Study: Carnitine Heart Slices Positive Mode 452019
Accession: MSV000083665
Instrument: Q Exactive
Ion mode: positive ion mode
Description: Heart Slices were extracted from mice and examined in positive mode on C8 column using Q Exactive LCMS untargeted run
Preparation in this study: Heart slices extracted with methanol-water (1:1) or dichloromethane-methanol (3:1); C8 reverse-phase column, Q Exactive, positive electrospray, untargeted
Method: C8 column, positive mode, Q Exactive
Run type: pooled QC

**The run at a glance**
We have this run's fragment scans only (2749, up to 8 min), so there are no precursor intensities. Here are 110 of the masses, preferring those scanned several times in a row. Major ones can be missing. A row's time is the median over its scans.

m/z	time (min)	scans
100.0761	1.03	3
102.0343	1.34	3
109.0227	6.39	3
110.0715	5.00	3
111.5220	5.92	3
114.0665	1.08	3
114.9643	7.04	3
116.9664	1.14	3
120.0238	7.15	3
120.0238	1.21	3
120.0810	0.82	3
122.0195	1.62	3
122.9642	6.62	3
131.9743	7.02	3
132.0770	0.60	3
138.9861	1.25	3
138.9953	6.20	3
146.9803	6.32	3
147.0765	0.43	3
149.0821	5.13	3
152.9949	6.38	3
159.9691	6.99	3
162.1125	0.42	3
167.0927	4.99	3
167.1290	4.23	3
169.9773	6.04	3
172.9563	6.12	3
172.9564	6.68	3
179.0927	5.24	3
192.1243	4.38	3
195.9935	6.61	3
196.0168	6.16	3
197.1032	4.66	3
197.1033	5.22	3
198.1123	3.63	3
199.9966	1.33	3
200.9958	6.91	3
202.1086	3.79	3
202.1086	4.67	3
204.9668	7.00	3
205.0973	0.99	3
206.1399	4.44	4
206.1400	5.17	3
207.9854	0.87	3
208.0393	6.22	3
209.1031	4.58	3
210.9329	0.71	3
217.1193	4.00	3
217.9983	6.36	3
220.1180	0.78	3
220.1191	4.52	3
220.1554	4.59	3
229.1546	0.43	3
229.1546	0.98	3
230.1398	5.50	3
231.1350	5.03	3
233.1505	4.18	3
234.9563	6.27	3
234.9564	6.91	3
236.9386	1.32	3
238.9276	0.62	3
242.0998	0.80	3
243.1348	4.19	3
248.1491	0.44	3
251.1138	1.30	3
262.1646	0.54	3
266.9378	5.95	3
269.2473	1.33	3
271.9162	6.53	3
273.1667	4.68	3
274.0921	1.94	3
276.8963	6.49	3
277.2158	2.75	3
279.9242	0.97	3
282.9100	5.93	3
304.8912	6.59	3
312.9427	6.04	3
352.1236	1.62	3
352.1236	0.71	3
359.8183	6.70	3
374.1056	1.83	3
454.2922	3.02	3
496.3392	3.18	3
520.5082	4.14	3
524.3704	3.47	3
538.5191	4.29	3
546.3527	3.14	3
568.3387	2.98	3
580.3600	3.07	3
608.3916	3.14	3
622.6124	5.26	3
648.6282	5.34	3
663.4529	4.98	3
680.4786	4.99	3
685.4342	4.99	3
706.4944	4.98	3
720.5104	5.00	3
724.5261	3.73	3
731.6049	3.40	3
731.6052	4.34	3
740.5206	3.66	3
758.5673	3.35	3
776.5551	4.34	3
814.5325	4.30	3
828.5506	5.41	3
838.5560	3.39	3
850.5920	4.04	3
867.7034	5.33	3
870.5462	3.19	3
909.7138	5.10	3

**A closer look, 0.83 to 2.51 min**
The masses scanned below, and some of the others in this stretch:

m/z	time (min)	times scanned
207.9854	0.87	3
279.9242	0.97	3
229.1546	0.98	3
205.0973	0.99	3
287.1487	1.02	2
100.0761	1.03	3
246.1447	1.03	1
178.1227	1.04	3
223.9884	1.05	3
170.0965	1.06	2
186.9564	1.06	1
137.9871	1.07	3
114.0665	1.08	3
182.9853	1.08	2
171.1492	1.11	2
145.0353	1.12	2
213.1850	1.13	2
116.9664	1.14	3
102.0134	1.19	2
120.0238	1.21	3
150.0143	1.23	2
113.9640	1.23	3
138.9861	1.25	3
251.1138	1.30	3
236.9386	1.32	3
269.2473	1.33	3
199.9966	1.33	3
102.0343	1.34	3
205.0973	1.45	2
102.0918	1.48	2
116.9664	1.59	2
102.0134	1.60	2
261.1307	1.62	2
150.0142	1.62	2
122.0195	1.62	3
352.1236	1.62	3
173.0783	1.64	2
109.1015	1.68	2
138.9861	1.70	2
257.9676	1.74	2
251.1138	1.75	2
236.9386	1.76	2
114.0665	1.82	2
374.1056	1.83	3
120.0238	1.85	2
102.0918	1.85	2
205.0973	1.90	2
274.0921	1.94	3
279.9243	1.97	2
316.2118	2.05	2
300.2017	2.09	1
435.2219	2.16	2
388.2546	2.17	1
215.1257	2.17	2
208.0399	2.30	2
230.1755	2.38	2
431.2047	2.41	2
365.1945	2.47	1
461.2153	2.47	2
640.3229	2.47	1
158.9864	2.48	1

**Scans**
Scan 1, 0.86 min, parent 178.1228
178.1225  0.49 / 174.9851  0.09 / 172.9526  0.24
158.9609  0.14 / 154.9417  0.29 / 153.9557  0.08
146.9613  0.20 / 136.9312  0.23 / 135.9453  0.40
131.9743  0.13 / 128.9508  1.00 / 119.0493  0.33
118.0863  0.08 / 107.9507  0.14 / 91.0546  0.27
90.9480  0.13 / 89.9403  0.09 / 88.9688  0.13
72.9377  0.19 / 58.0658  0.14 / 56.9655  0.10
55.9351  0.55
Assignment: The ion is C11H16NO+. A better scan would help confirm this. Some main peaks are unassigned, so the spectrum may be mixed.

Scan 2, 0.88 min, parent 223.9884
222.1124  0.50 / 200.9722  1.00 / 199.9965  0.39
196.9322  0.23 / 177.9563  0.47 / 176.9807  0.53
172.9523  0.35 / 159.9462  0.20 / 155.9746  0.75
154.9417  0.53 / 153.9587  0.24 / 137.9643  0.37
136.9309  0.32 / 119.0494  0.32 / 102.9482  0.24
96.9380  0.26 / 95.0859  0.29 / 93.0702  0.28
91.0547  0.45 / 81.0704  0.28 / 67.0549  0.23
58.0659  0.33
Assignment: Likely inorganic or metal-containing ion. A better scan would help confirm this. Confidence 0.78.

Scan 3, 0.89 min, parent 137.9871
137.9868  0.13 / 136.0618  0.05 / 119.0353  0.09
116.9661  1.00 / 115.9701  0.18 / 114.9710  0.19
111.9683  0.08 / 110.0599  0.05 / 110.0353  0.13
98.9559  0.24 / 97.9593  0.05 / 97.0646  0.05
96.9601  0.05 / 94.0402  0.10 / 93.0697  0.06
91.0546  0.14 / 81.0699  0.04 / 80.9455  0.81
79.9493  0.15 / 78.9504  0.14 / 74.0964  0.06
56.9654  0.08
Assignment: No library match. No confident formula.

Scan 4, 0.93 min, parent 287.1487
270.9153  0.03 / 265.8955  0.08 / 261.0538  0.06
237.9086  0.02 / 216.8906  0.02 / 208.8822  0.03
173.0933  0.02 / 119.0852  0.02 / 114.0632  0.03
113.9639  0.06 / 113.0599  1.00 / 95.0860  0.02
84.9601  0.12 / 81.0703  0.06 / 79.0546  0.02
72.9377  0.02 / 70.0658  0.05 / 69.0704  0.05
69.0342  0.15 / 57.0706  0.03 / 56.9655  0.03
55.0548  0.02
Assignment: [M+H]+ of C14H22O6; best candidate, uncertain: C=C(C)C(=O)OCCOCCOCCOC(=O)C(=C)C. Confidence 0.70.
Assigned peaks:
  69.0342 C4H5O+
  69.0704 C5H9+
  81.0703 C6H9+
  113.0599 C6H9O2+
Candidates for C14H22O6 [M+H]+, with the chance of each:
  0.70 C=C(C)C(=O)OCCOCCOCCOC(=O)C(=C)C
  0.30 something else

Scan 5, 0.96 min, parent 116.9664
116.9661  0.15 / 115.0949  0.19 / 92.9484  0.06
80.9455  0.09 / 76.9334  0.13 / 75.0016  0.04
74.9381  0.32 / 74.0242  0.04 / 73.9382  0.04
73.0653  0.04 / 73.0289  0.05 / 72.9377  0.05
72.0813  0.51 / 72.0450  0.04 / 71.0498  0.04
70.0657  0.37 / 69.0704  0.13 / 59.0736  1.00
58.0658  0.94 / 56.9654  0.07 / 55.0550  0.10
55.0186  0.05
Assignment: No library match. No confident formula.

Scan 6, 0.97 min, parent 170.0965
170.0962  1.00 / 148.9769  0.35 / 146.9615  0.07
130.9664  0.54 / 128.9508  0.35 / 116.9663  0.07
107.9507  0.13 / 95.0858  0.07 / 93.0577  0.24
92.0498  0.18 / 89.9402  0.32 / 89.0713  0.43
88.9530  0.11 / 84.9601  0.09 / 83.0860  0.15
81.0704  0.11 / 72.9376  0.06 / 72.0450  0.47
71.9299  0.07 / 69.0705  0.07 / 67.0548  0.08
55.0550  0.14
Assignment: Best ion formula, uncertain: C12H12N+. Some main peaks are unassigned, so the spectrum may be mixed.

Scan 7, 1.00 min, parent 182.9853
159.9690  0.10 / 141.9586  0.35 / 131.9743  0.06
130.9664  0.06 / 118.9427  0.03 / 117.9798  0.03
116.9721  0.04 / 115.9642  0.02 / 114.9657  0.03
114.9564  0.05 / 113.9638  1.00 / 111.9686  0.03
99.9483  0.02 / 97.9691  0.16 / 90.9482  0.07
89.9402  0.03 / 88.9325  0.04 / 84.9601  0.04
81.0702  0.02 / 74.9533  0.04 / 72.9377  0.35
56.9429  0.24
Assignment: Likely inorganic or metal-containing ion. Confidence 0.80.

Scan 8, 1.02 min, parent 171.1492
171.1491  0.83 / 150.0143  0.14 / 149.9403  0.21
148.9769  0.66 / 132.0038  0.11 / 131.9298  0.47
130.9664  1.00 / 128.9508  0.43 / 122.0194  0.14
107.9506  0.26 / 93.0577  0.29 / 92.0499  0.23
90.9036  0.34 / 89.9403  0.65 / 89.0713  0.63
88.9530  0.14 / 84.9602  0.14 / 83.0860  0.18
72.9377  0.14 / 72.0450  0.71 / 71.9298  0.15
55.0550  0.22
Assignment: Best ion formula, uncertain: C9H19N2O+. A better scan would help confirm this. Some main peaks are unassigned, so the spectrum may be mixed.

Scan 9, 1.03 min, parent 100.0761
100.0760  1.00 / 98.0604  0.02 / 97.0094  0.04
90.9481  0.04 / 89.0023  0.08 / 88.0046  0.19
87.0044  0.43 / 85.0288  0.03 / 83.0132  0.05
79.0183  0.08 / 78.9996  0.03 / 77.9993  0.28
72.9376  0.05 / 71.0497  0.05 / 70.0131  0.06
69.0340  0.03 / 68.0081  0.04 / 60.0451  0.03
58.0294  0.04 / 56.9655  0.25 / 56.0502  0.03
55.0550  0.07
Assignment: The ion is C5H10NO+.

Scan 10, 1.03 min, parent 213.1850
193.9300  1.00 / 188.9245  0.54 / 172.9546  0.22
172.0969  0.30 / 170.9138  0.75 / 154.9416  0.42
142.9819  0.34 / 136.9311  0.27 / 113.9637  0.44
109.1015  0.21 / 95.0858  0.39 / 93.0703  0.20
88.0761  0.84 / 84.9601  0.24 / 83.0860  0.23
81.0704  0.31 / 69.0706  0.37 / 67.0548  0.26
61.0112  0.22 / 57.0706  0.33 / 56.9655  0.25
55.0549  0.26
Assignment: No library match. No confident formula. Small ions: 109.1015 C8H13+, 95.0858 C7H11+, 83.0860 C6H11+, 81.0704 C6H9+, 69.0706 C5H9+, 67.0548 C5H7+, 57.0706 C4H9+, 55.0549 C4H7+.

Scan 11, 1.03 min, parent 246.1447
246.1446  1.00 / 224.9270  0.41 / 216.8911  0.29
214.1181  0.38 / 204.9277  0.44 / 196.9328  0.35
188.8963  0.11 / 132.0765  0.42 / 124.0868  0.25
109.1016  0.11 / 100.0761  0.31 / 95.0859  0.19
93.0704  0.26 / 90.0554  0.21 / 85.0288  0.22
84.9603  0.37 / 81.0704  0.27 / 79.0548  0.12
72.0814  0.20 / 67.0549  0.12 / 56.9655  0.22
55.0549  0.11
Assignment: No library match. No confident formula. Small ions: 124.0868 C6H10N3+, 100.0761 C5H10NO+, 90.0554 C3H8NO2+, 85.0288 C4H5O2+, 81.0704 C6H9+, 79.0548 C6H7+, 72.0814 C4H10N+, 67.0549 C5H7+, 55.0549 C4H7+.

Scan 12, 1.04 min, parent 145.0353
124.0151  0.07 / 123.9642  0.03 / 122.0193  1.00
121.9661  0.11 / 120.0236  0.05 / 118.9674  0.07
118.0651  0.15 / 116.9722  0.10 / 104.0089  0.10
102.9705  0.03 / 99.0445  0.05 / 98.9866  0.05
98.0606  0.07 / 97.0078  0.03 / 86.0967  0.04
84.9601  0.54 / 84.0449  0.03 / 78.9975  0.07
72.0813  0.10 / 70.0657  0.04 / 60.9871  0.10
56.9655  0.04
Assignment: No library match. No confident formula.

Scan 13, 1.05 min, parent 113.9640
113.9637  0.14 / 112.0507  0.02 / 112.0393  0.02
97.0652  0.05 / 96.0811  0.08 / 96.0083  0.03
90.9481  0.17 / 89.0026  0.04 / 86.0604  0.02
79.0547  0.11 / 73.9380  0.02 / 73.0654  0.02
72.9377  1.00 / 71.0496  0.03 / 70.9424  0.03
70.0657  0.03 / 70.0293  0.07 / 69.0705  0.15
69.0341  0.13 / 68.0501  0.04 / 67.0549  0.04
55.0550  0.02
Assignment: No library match. No confident formula.

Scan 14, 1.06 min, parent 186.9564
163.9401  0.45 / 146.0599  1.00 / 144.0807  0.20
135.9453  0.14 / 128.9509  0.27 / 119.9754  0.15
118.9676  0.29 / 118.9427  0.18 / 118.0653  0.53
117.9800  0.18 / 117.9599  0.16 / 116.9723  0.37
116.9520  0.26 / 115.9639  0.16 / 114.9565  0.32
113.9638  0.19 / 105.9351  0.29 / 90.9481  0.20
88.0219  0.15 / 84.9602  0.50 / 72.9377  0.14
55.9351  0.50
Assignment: Likely inorganic or metal-containing ion. Confidence 0.80.

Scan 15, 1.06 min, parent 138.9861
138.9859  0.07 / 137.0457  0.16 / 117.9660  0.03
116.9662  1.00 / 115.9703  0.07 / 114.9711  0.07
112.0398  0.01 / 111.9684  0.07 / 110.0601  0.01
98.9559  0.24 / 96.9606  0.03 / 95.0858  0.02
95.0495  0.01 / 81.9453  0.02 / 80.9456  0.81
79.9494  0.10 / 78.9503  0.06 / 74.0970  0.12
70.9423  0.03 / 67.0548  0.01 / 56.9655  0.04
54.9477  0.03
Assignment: Likely inorganic or metal-containing ion. Confidence 0.80.

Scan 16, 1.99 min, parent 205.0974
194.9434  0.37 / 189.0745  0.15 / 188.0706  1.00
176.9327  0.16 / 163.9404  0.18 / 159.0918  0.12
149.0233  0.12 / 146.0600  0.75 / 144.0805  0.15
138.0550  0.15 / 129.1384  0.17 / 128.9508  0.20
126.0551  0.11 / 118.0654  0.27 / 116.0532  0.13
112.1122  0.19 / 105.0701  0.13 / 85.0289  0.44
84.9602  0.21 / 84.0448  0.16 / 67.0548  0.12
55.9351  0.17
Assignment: The ion is C11H13N2O2+. Confidence 0.99.
Assigned peaks:
  67.0548 C5H7+
  84.0448 C4H6NO+
  85.0289 C4H5O2+
  105.0701 C8H9+
  118.0654 C8H8N+ (loss of C3H5NO2)
  126.0551 C6H8NO2+ (loss of C5H5N)
  138.0550 C7H8NO2+ (loss of C4H5N)
  144.0805 C10H10N+ (loss of CH3NO2)
  146.0600 C9H8NO+ (loss of C2H5NO)
  159.0918 C10H11N2+ (loss of CH2O2)
  188.0706 C11H10NO2+ (loss of NH3)
Candidates for C11H12N2O2 [M+H]+, with the chance of each:
  0.36 Tryptophan, NC(Cc1c[nH]c2ccccc12)C(=O)O
  0.64 something else

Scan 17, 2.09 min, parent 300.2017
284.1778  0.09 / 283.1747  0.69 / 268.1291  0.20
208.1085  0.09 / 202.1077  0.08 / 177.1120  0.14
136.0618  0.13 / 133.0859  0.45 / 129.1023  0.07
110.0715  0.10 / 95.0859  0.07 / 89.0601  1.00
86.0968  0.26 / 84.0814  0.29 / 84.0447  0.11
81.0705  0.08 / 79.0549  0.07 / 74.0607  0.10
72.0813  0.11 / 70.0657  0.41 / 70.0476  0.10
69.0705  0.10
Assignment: The ion is C12H30NO7+. Confidence 1.00. Class: Organooxygen compounds.
Assigned peaks:
  69.0705 C5H9+
  79.0549 C6H7+
  81.0705 C6H9+
  89.0601 C4H9O2+
  95.0859 C7H11+
  133.0859 C6H13O3+
  202.1077 C9H16NO4+
  283.1747 C12H27O7+ (loss of NH3)

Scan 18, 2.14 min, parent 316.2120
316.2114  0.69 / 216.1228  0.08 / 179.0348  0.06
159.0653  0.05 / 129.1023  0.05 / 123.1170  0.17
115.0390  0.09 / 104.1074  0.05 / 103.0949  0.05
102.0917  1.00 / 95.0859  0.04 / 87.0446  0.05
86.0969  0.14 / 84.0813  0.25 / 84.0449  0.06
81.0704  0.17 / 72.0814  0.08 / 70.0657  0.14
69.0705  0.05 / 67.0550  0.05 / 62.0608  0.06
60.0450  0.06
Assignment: Likely formula C16H29NO5 ([M+H]+, ion C16H30NO5+). Confidence 0.92. Class: Fatty Acyls.
Assigned peaks:
  60.0450 C2H6NO+
  62.0608 C2H8NO+
  67.0550 C5H7+
  69.0705 C5H9+
  70.0657 C4H8N+
  72.0814 C4H10N+
  81.0704 C6H9+
  84.0449 C4H6NO+
  84.0813 C5H10N+
  86.0969 C5H12N+
  87.0446 C4H7O2+
  95.0859 C7H11+
  102.0917 C5H12NO+
  104.1074 C5H14NO+
  115.0390 C5H7O3+
  123.1170 C9H15+
  159.0653 C7H11O4+
  216.1228 C10H18NO4+
  316.2114 C16H30NO5+ precursor
Candidates for C16H29NO5 [M+H]+, with the chance of each:
  0.10 COC(=O)CCC(=O)OCCN1C(C)(C)CC(O)CC1(C)C
  0.04 CC1(C)CC(OC(=O)CCCC(=O)O)CC(C)(C)N1CCO (in silico)
  0.04 COC(=O)CCC(=O)OC1CC(C)(C)N(CCO)C(C)(C)C1 (in silico)
  0.82 something else

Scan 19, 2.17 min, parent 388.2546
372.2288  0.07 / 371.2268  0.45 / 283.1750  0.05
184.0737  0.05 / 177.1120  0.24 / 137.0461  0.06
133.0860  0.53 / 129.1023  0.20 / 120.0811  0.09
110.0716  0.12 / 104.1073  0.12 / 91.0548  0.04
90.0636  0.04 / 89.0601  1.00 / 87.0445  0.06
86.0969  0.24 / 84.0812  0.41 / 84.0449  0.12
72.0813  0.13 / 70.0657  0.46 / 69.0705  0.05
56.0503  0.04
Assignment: The ion is C16H38NO9+. Confidence 0.99. Class: Organooxygen compounds.
Assigned peaks:
  69.0705 C5H9+
  87.0445 C4H7O2+
  89.0601 C4H9O2+
  91.0548 C7H7+
  133.0860 C6H13O3+
  177.1120 C8H17O4+
  283.1750 C12H27O7+

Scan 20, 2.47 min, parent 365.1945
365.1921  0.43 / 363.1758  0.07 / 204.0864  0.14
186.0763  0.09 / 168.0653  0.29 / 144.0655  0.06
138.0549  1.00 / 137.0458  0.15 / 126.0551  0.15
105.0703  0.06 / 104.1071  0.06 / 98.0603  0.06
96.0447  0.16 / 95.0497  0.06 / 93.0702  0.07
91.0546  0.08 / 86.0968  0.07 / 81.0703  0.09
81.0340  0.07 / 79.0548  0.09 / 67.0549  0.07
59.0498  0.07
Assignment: The ion is C20H29O6+. A better scan would help confirm this. Some main peaks are unassigned, so the spectrum may be mixed.

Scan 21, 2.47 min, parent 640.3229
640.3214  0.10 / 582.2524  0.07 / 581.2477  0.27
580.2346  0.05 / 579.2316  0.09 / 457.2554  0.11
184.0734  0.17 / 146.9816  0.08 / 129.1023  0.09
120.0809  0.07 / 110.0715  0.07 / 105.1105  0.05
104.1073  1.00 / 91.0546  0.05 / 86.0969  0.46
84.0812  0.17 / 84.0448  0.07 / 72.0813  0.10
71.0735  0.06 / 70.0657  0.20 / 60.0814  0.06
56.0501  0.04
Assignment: Best ion formula, uncertain: C30H52NNaO10P+. This ion alone may not settle the call. Confidence 0.52.
Assigned peaks:
  56.0501 C3H6N+
  60.0814 C3H10N+
  70.0657 C4H8N+
  72.0813 C4H10N+
  84.0448 C4H6NO+
  84.0812 C5H10N+
  86.0969 C5H12N+
  91.0546 C7H7+
  104.1073 C5H14NO+
  120.0809 C8H10N+
  146.9816 C2H5NaO4P+
  581.2477 C27H43NaO10P+ (loss of C3H9N)
  640.3214 C30H52NNaO10P+ precursor

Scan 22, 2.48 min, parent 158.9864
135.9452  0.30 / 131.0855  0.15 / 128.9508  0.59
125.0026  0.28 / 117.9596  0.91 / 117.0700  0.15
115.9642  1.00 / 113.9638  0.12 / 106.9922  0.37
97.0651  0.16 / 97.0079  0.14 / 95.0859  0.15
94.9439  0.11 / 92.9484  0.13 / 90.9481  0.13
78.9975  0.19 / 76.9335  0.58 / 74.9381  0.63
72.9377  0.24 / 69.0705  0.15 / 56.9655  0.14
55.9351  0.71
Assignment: Likely inorganic or metal-containing ion. Confidence 0.80.

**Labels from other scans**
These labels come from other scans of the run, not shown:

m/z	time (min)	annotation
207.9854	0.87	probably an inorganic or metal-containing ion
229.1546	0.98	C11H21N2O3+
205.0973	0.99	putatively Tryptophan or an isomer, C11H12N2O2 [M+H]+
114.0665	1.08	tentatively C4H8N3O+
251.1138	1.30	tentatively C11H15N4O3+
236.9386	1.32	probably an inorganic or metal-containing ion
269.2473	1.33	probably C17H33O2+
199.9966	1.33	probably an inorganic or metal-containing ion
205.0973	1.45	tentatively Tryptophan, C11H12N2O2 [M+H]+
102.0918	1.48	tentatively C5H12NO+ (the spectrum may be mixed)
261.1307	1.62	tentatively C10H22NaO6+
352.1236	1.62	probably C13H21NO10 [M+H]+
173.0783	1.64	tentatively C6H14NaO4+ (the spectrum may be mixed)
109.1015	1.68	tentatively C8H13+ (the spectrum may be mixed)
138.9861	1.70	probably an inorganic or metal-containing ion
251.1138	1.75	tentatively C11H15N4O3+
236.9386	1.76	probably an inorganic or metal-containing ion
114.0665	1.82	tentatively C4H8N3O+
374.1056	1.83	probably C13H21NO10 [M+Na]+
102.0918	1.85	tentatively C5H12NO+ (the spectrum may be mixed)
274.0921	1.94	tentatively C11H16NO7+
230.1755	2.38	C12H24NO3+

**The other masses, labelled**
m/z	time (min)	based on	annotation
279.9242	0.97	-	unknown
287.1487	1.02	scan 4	tentatively C=C(C)C(=O)OCCOCCOCCOC(=O)C(=C)C, C14H22O6 [M+H]+, usually a lab contaminant
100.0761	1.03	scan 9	probably C5H10NO+
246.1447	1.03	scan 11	unknown
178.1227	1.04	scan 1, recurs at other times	probably C11H16NO+ (the spectrum may be mixed) (perhaps background, or a peak's tail)
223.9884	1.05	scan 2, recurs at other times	probably an inorganic or metal-containing ion (perhaps background, or a peak's tail)
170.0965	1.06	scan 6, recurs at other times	tentatively C12H12N+ (the spectrum may be mixed) (perhaps background, or a peak's tail)
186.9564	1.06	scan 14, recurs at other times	probably an inorganic or metal-containing ion (perhaps background, or a peak's tail)
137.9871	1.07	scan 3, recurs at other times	unknown (perhaps background, or a peak's tail)
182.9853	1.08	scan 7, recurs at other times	probably an inorganic or metal-containing ion (perhaps background, or a peak's tail)
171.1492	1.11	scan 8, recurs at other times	tentatively C9H19N2O+ (the spectrum may be mixed) (perhaps background, or a peak's tail)
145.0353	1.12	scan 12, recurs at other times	unknown (perhaps background, or a peak's tail)
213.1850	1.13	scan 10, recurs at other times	unknown (perhaps background, or a peak's tail)
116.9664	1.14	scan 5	unknown
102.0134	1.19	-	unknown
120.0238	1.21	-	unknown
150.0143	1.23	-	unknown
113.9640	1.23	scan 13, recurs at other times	unknown (perhaps background, or a peak's tail)
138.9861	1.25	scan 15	probably an inorganic or metal-containing ion
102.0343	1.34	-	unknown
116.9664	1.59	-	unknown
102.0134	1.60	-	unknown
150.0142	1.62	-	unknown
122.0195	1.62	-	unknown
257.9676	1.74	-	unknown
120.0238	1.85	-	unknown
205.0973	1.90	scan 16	C11H13N2O2+
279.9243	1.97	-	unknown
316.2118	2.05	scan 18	probably C16H29NO5 [M+H]+
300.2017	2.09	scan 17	C12H30NO7+
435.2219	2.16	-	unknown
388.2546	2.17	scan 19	C16H38NO9+
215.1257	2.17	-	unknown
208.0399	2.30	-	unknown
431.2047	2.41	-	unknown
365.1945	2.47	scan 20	probably C20H29O6+ (the spectrum may be mixed)
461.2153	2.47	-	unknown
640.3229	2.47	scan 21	tentatively C30H52NNaO10P+
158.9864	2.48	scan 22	probably an inorganic or metal-containing ion